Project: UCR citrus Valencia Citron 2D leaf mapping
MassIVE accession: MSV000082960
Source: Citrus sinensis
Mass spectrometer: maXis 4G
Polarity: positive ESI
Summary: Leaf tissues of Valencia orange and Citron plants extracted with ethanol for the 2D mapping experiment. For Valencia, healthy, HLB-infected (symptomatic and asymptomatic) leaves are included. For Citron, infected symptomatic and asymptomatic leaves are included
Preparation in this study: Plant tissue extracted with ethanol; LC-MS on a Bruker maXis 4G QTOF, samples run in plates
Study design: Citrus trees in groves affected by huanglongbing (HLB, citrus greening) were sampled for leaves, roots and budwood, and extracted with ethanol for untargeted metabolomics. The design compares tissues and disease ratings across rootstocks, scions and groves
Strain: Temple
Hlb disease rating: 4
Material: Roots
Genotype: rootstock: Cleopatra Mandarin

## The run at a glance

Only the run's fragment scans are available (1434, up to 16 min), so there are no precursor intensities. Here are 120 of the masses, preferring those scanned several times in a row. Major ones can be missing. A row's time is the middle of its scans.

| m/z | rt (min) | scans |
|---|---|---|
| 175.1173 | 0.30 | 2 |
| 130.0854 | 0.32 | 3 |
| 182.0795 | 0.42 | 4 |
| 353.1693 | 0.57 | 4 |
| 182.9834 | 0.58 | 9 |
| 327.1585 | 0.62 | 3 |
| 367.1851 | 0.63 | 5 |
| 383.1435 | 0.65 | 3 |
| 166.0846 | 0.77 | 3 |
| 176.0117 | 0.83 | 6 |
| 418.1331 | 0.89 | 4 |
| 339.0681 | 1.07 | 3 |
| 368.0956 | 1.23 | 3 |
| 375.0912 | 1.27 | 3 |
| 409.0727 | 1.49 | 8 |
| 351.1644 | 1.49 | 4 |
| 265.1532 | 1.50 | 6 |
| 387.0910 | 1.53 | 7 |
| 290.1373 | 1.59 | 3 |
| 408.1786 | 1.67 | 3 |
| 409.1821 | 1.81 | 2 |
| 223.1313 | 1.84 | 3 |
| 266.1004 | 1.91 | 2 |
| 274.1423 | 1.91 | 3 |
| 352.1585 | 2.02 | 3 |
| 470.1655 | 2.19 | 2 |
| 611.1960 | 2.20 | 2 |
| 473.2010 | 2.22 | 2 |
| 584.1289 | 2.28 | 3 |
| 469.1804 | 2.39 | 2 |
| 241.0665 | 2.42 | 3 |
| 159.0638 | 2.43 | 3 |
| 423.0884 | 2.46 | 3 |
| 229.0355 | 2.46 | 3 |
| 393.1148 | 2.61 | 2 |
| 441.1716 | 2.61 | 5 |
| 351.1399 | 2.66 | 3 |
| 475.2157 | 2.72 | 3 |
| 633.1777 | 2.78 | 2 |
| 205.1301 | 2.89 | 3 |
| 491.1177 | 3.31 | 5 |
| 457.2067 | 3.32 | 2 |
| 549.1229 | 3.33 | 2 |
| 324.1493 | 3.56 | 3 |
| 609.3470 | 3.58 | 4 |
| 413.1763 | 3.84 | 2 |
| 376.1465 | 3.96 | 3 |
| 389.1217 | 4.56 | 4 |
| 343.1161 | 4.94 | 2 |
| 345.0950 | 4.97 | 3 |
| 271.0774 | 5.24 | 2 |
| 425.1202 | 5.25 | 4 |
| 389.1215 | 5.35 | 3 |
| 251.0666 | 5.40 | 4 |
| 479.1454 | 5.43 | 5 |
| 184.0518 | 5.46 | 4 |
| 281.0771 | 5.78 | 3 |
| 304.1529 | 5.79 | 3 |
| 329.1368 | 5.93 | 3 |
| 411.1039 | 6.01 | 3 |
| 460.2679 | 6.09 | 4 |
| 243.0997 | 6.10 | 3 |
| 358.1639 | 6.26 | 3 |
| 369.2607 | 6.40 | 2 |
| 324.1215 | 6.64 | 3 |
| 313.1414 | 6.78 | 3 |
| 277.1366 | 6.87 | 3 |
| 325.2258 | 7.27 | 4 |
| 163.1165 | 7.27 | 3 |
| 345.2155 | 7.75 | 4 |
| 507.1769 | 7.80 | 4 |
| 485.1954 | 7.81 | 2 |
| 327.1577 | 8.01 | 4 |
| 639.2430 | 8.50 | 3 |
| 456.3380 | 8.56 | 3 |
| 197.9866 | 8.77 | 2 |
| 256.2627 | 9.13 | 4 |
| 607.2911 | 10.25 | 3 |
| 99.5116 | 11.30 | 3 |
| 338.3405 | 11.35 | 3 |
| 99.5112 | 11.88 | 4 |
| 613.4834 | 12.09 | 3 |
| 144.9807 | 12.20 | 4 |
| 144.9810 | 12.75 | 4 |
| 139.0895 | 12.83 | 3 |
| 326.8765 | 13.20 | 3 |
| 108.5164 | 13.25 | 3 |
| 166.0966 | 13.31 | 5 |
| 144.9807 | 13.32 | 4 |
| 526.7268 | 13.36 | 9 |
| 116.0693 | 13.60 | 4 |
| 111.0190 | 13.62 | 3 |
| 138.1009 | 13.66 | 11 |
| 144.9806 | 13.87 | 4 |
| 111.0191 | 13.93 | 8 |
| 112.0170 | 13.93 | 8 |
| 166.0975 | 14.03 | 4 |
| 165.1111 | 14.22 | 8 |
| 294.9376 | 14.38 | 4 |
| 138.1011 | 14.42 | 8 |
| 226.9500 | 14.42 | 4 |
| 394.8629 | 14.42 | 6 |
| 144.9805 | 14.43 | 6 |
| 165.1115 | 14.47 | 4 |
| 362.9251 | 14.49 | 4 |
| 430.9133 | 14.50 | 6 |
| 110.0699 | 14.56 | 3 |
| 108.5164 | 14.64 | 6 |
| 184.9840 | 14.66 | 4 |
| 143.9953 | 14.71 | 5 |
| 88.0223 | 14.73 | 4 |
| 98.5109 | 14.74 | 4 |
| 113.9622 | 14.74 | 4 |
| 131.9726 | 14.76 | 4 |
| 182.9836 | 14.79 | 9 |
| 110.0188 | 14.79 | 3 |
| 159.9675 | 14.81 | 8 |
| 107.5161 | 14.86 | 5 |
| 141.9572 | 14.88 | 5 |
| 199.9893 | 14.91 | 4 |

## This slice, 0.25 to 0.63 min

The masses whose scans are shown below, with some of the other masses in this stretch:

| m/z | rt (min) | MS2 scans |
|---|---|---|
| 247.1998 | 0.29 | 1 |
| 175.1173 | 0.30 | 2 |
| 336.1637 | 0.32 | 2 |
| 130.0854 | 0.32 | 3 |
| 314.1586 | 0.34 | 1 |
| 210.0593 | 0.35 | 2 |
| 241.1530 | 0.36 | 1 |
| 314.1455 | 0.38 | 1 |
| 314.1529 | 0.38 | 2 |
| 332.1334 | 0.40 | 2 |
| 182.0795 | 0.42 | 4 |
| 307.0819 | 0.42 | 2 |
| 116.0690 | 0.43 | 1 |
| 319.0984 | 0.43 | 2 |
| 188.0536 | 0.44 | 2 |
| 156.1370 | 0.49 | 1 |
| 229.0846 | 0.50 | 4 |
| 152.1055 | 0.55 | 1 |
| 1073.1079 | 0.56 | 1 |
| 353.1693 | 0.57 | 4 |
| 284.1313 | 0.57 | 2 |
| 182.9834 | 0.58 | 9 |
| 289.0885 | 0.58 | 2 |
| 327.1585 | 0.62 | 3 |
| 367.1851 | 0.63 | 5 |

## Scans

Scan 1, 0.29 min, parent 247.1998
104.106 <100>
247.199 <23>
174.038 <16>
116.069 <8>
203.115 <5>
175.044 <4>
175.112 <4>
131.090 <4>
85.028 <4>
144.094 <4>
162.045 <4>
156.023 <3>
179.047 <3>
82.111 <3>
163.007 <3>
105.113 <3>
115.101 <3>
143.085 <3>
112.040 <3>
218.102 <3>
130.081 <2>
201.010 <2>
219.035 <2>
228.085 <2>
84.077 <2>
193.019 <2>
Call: Small ions: 116.069 C5H10NO2+, 104.106 C5H14NO+. Often a marker: 104.106 (choline); isomers are possible.

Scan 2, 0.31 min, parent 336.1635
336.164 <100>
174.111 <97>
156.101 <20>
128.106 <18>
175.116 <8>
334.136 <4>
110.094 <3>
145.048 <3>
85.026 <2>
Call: C14H26NO8+; most likely C14H25NO8 as [M+H]+. No structure assigned. Estimated probability 0.86.
Peak assignments: m/z 128.106 C7H14NO+ | m/z 156.101 C8H14NO2+ | m/z 174.111 C8H16NO3+ | m/z 336.164 C14H26NO8+ precursor

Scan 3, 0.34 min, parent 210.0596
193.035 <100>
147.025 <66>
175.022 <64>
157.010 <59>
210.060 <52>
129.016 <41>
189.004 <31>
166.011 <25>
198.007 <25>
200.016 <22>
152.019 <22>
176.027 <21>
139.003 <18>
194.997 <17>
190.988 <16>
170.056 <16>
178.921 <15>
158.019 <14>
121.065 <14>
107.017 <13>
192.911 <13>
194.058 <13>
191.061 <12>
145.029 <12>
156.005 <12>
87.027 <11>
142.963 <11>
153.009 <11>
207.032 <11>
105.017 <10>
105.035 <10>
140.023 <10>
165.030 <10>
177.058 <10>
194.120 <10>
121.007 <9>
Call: Ion formula probably C6H12NO7+. Some main peaks are unassigned, so the spectrum may be mixed.

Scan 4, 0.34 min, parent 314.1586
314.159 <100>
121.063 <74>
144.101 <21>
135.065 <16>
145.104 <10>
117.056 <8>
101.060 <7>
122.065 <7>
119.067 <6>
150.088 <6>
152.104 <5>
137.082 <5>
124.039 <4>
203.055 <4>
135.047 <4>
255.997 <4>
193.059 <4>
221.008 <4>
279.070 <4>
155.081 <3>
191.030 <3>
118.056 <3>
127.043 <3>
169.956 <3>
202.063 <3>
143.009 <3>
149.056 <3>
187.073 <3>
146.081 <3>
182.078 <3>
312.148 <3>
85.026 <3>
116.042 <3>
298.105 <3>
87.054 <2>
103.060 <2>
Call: Ion formula probably C15H24NO6+. This scan alone may not settle the call.

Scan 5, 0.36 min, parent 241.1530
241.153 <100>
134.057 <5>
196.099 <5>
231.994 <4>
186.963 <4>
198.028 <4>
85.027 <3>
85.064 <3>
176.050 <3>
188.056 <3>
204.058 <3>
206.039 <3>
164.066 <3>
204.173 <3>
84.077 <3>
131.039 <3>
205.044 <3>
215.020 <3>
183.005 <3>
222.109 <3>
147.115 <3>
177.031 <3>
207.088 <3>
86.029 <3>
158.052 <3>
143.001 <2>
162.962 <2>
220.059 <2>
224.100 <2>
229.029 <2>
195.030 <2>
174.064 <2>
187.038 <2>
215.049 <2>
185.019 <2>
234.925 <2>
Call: Ion formula probably C12H21N2O3+. This scan alone may not settle the call.

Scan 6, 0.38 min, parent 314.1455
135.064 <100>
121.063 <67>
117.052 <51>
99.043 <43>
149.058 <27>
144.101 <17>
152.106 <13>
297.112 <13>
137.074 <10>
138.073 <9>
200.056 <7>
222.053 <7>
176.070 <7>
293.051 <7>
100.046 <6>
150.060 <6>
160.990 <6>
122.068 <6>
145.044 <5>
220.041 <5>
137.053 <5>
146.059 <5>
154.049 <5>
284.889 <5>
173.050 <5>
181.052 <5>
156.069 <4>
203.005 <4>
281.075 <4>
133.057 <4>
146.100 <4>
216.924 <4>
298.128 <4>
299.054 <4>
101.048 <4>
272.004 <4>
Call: No confident match or formula.

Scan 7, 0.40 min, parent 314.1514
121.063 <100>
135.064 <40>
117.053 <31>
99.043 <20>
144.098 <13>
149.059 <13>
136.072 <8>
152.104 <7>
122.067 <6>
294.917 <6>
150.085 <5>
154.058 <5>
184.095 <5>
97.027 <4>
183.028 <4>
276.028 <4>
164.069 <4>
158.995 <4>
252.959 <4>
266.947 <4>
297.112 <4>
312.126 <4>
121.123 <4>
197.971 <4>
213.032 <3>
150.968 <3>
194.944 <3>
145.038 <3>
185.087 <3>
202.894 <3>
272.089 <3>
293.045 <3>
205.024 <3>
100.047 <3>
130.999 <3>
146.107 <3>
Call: Small ions: 117.053 C5H9O3+. Candidate ion formulas, none certain: C17H20N3O3+, score 0.12.

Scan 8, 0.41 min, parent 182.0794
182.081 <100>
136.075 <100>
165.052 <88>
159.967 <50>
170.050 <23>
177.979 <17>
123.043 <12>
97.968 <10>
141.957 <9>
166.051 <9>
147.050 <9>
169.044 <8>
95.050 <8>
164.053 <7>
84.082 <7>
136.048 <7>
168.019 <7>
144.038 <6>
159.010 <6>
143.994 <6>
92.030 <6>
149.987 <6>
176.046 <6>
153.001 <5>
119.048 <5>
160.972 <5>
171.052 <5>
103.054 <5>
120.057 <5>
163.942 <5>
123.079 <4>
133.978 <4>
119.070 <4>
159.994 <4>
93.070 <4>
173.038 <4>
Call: Composition C9H12NO3+; not identified further. This scan alone may not settle the call.

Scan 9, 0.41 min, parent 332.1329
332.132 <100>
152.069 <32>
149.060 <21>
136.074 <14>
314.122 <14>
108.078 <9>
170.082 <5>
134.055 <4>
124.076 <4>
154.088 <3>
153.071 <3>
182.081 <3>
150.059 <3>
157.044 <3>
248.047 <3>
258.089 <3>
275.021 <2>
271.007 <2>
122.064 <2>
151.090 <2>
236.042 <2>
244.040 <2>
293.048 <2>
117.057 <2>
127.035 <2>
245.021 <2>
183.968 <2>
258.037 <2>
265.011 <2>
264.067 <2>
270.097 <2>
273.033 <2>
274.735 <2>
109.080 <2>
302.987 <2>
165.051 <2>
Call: C14H22NO8+; most likely C14H21NO8 as [M+H]+. No structure assigned. This scan alone may not settle the call. Estimated probability 0.75.
Peak assignments: m/z 124.076 C7H10NO+ | m/z 149.060 C9H9O2+ | m/z 152.069 C8H10NO2+ | m/z 170.082 C8H12NO3+ | m/z 182.081 C9H12NO3+ | m/z 236.042 C7H10NO8+ (loss of C7H12) | m/z 270.097 C12H16NO6+ (loss of C2H6O2) | m/z 314.122 C14H20NO7+ (loss of H2O) | m/z 332.132 C14H22NO8+ precursor

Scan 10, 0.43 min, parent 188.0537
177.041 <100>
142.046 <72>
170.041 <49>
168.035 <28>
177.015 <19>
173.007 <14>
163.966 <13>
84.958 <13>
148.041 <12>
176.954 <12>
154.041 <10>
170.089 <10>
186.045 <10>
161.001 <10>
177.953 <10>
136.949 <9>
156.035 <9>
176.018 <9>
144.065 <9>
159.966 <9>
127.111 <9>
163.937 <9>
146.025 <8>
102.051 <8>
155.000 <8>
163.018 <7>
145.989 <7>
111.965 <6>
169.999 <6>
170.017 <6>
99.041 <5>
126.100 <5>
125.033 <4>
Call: Composition C7H10NO5+; not identified further. This scan alone may not settle the call. Some main peaks are unassigned, so the spectrum may be mixed.

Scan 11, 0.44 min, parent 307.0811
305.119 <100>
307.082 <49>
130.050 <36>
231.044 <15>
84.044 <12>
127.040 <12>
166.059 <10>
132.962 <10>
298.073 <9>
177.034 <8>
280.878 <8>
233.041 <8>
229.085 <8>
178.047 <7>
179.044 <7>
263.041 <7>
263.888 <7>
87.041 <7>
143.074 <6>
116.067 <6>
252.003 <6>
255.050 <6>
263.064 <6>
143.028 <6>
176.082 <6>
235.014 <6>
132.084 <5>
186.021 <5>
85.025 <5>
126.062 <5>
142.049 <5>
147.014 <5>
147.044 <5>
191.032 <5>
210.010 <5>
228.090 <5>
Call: Small ions: 130.050 C5H8NO3+, 84.044 C4H6NO+.

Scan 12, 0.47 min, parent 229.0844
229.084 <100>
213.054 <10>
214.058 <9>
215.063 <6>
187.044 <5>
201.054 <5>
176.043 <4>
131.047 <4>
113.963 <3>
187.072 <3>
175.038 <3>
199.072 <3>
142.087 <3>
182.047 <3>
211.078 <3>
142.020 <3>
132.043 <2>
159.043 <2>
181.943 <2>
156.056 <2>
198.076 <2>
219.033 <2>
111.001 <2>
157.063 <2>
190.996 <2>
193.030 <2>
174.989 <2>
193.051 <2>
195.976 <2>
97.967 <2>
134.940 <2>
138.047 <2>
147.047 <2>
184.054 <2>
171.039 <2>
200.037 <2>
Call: Composition C14H13O3+; not identified further. This scan alone may not settle the call.

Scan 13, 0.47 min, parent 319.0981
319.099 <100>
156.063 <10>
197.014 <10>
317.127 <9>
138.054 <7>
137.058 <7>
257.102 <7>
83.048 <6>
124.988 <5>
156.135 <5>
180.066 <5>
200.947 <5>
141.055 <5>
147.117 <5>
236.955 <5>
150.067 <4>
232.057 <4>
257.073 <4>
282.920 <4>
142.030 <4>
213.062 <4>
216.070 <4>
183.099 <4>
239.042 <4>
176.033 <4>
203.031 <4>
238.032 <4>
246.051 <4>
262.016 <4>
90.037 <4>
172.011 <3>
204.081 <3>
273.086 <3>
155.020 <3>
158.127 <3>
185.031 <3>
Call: Ion formula probably C11H20NaO9+. Another ion of the same compound would help confirm this.

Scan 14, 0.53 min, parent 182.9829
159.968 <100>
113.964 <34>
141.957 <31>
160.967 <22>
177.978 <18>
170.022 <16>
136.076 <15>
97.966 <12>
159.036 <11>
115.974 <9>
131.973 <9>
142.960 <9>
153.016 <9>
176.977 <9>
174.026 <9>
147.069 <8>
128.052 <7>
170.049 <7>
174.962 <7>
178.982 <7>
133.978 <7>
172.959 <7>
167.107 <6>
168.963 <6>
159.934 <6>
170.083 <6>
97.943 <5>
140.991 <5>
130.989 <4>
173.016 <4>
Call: Likely inorganic or metal-containing ion. This scan alone may not settle the call. Estimated probability 0.78.

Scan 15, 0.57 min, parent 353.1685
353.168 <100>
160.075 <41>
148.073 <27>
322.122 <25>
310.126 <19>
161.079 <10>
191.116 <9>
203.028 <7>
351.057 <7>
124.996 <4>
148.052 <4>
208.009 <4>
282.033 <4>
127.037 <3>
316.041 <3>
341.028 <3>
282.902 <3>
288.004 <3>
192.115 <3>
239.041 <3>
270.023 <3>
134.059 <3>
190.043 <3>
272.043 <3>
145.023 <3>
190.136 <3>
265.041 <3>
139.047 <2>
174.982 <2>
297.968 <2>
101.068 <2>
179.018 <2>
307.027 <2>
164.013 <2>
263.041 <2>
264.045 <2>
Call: Tentatively CNCCc1c[nH]c2ccc(OC3OC(CO)C(O)C(O)C3O)cc12 or a related isomer (C17H24N2O6, [M+H]+). Estimated probability 0.58.
Peak assignments: m/z 134.059 C8H8NO+ | m/z 145.023 C4H5N2O4+ | m/z 160.075 C10H10NO+ | m/z 191.116 C11H15N2O+ | m/z 203.028 C6H7N2O6+ | m/z 310.126 C15H20NO6+ (loss of C2H5N) | m/z 353.168 C17H25N2O6+ precursor

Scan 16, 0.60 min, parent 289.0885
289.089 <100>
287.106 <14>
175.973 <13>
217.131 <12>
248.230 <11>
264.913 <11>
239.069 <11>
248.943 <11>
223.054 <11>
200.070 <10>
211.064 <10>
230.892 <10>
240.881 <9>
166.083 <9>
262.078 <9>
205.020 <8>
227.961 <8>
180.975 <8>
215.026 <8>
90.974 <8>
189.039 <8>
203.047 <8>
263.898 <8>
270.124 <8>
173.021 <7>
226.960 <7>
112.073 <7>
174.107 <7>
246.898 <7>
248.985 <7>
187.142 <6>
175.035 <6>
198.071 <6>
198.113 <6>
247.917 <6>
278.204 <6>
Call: Ion formula probably C10H18NaO8+. This scan alone may not settle the call.

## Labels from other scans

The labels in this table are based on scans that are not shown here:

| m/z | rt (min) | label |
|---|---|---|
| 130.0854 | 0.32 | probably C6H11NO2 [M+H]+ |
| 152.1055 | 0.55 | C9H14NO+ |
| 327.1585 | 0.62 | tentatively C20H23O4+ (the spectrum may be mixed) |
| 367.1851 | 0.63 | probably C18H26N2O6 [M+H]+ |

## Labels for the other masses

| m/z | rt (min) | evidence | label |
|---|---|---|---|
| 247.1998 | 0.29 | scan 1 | no label |
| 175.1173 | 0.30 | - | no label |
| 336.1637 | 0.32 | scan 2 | probably C14H25NO8 [M+H]+ |
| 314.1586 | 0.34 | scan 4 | tentatively C15H24NO6+ |
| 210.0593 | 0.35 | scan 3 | tentatively C6H12NO7+ (the spectrum may be mixed) |
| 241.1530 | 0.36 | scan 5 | tentatively C12H21N2O3+ |
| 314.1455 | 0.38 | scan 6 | no label |
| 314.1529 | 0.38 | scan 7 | no label |
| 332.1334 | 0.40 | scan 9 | probably C14H21NO8 [M+H]+ |
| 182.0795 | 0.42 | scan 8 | probably C9H12NO3+ |
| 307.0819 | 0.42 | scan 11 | no label |
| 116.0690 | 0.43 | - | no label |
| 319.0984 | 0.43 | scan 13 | tentatively C11H20NaO9+ |
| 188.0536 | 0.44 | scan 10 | probably C7H10NO5+ (the spectrum may be mixed) |
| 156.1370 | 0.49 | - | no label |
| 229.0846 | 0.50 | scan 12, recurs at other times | probably C14H13O3+ (perhaps background, or a peak's tail) |
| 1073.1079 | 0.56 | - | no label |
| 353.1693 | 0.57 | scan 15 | tentatively CNCCc1c[nH]c2ccc(OC3OC(CO)C(O)C(O)C3O)cc12 or an isomer, C17H24N2O6 [M+H]+ |
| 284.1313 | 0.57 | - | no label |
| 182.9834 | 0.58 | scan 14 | probably an inorganic or metal-containing ion |
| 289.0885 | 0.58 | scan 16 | tentatively C10H18NaO8+ |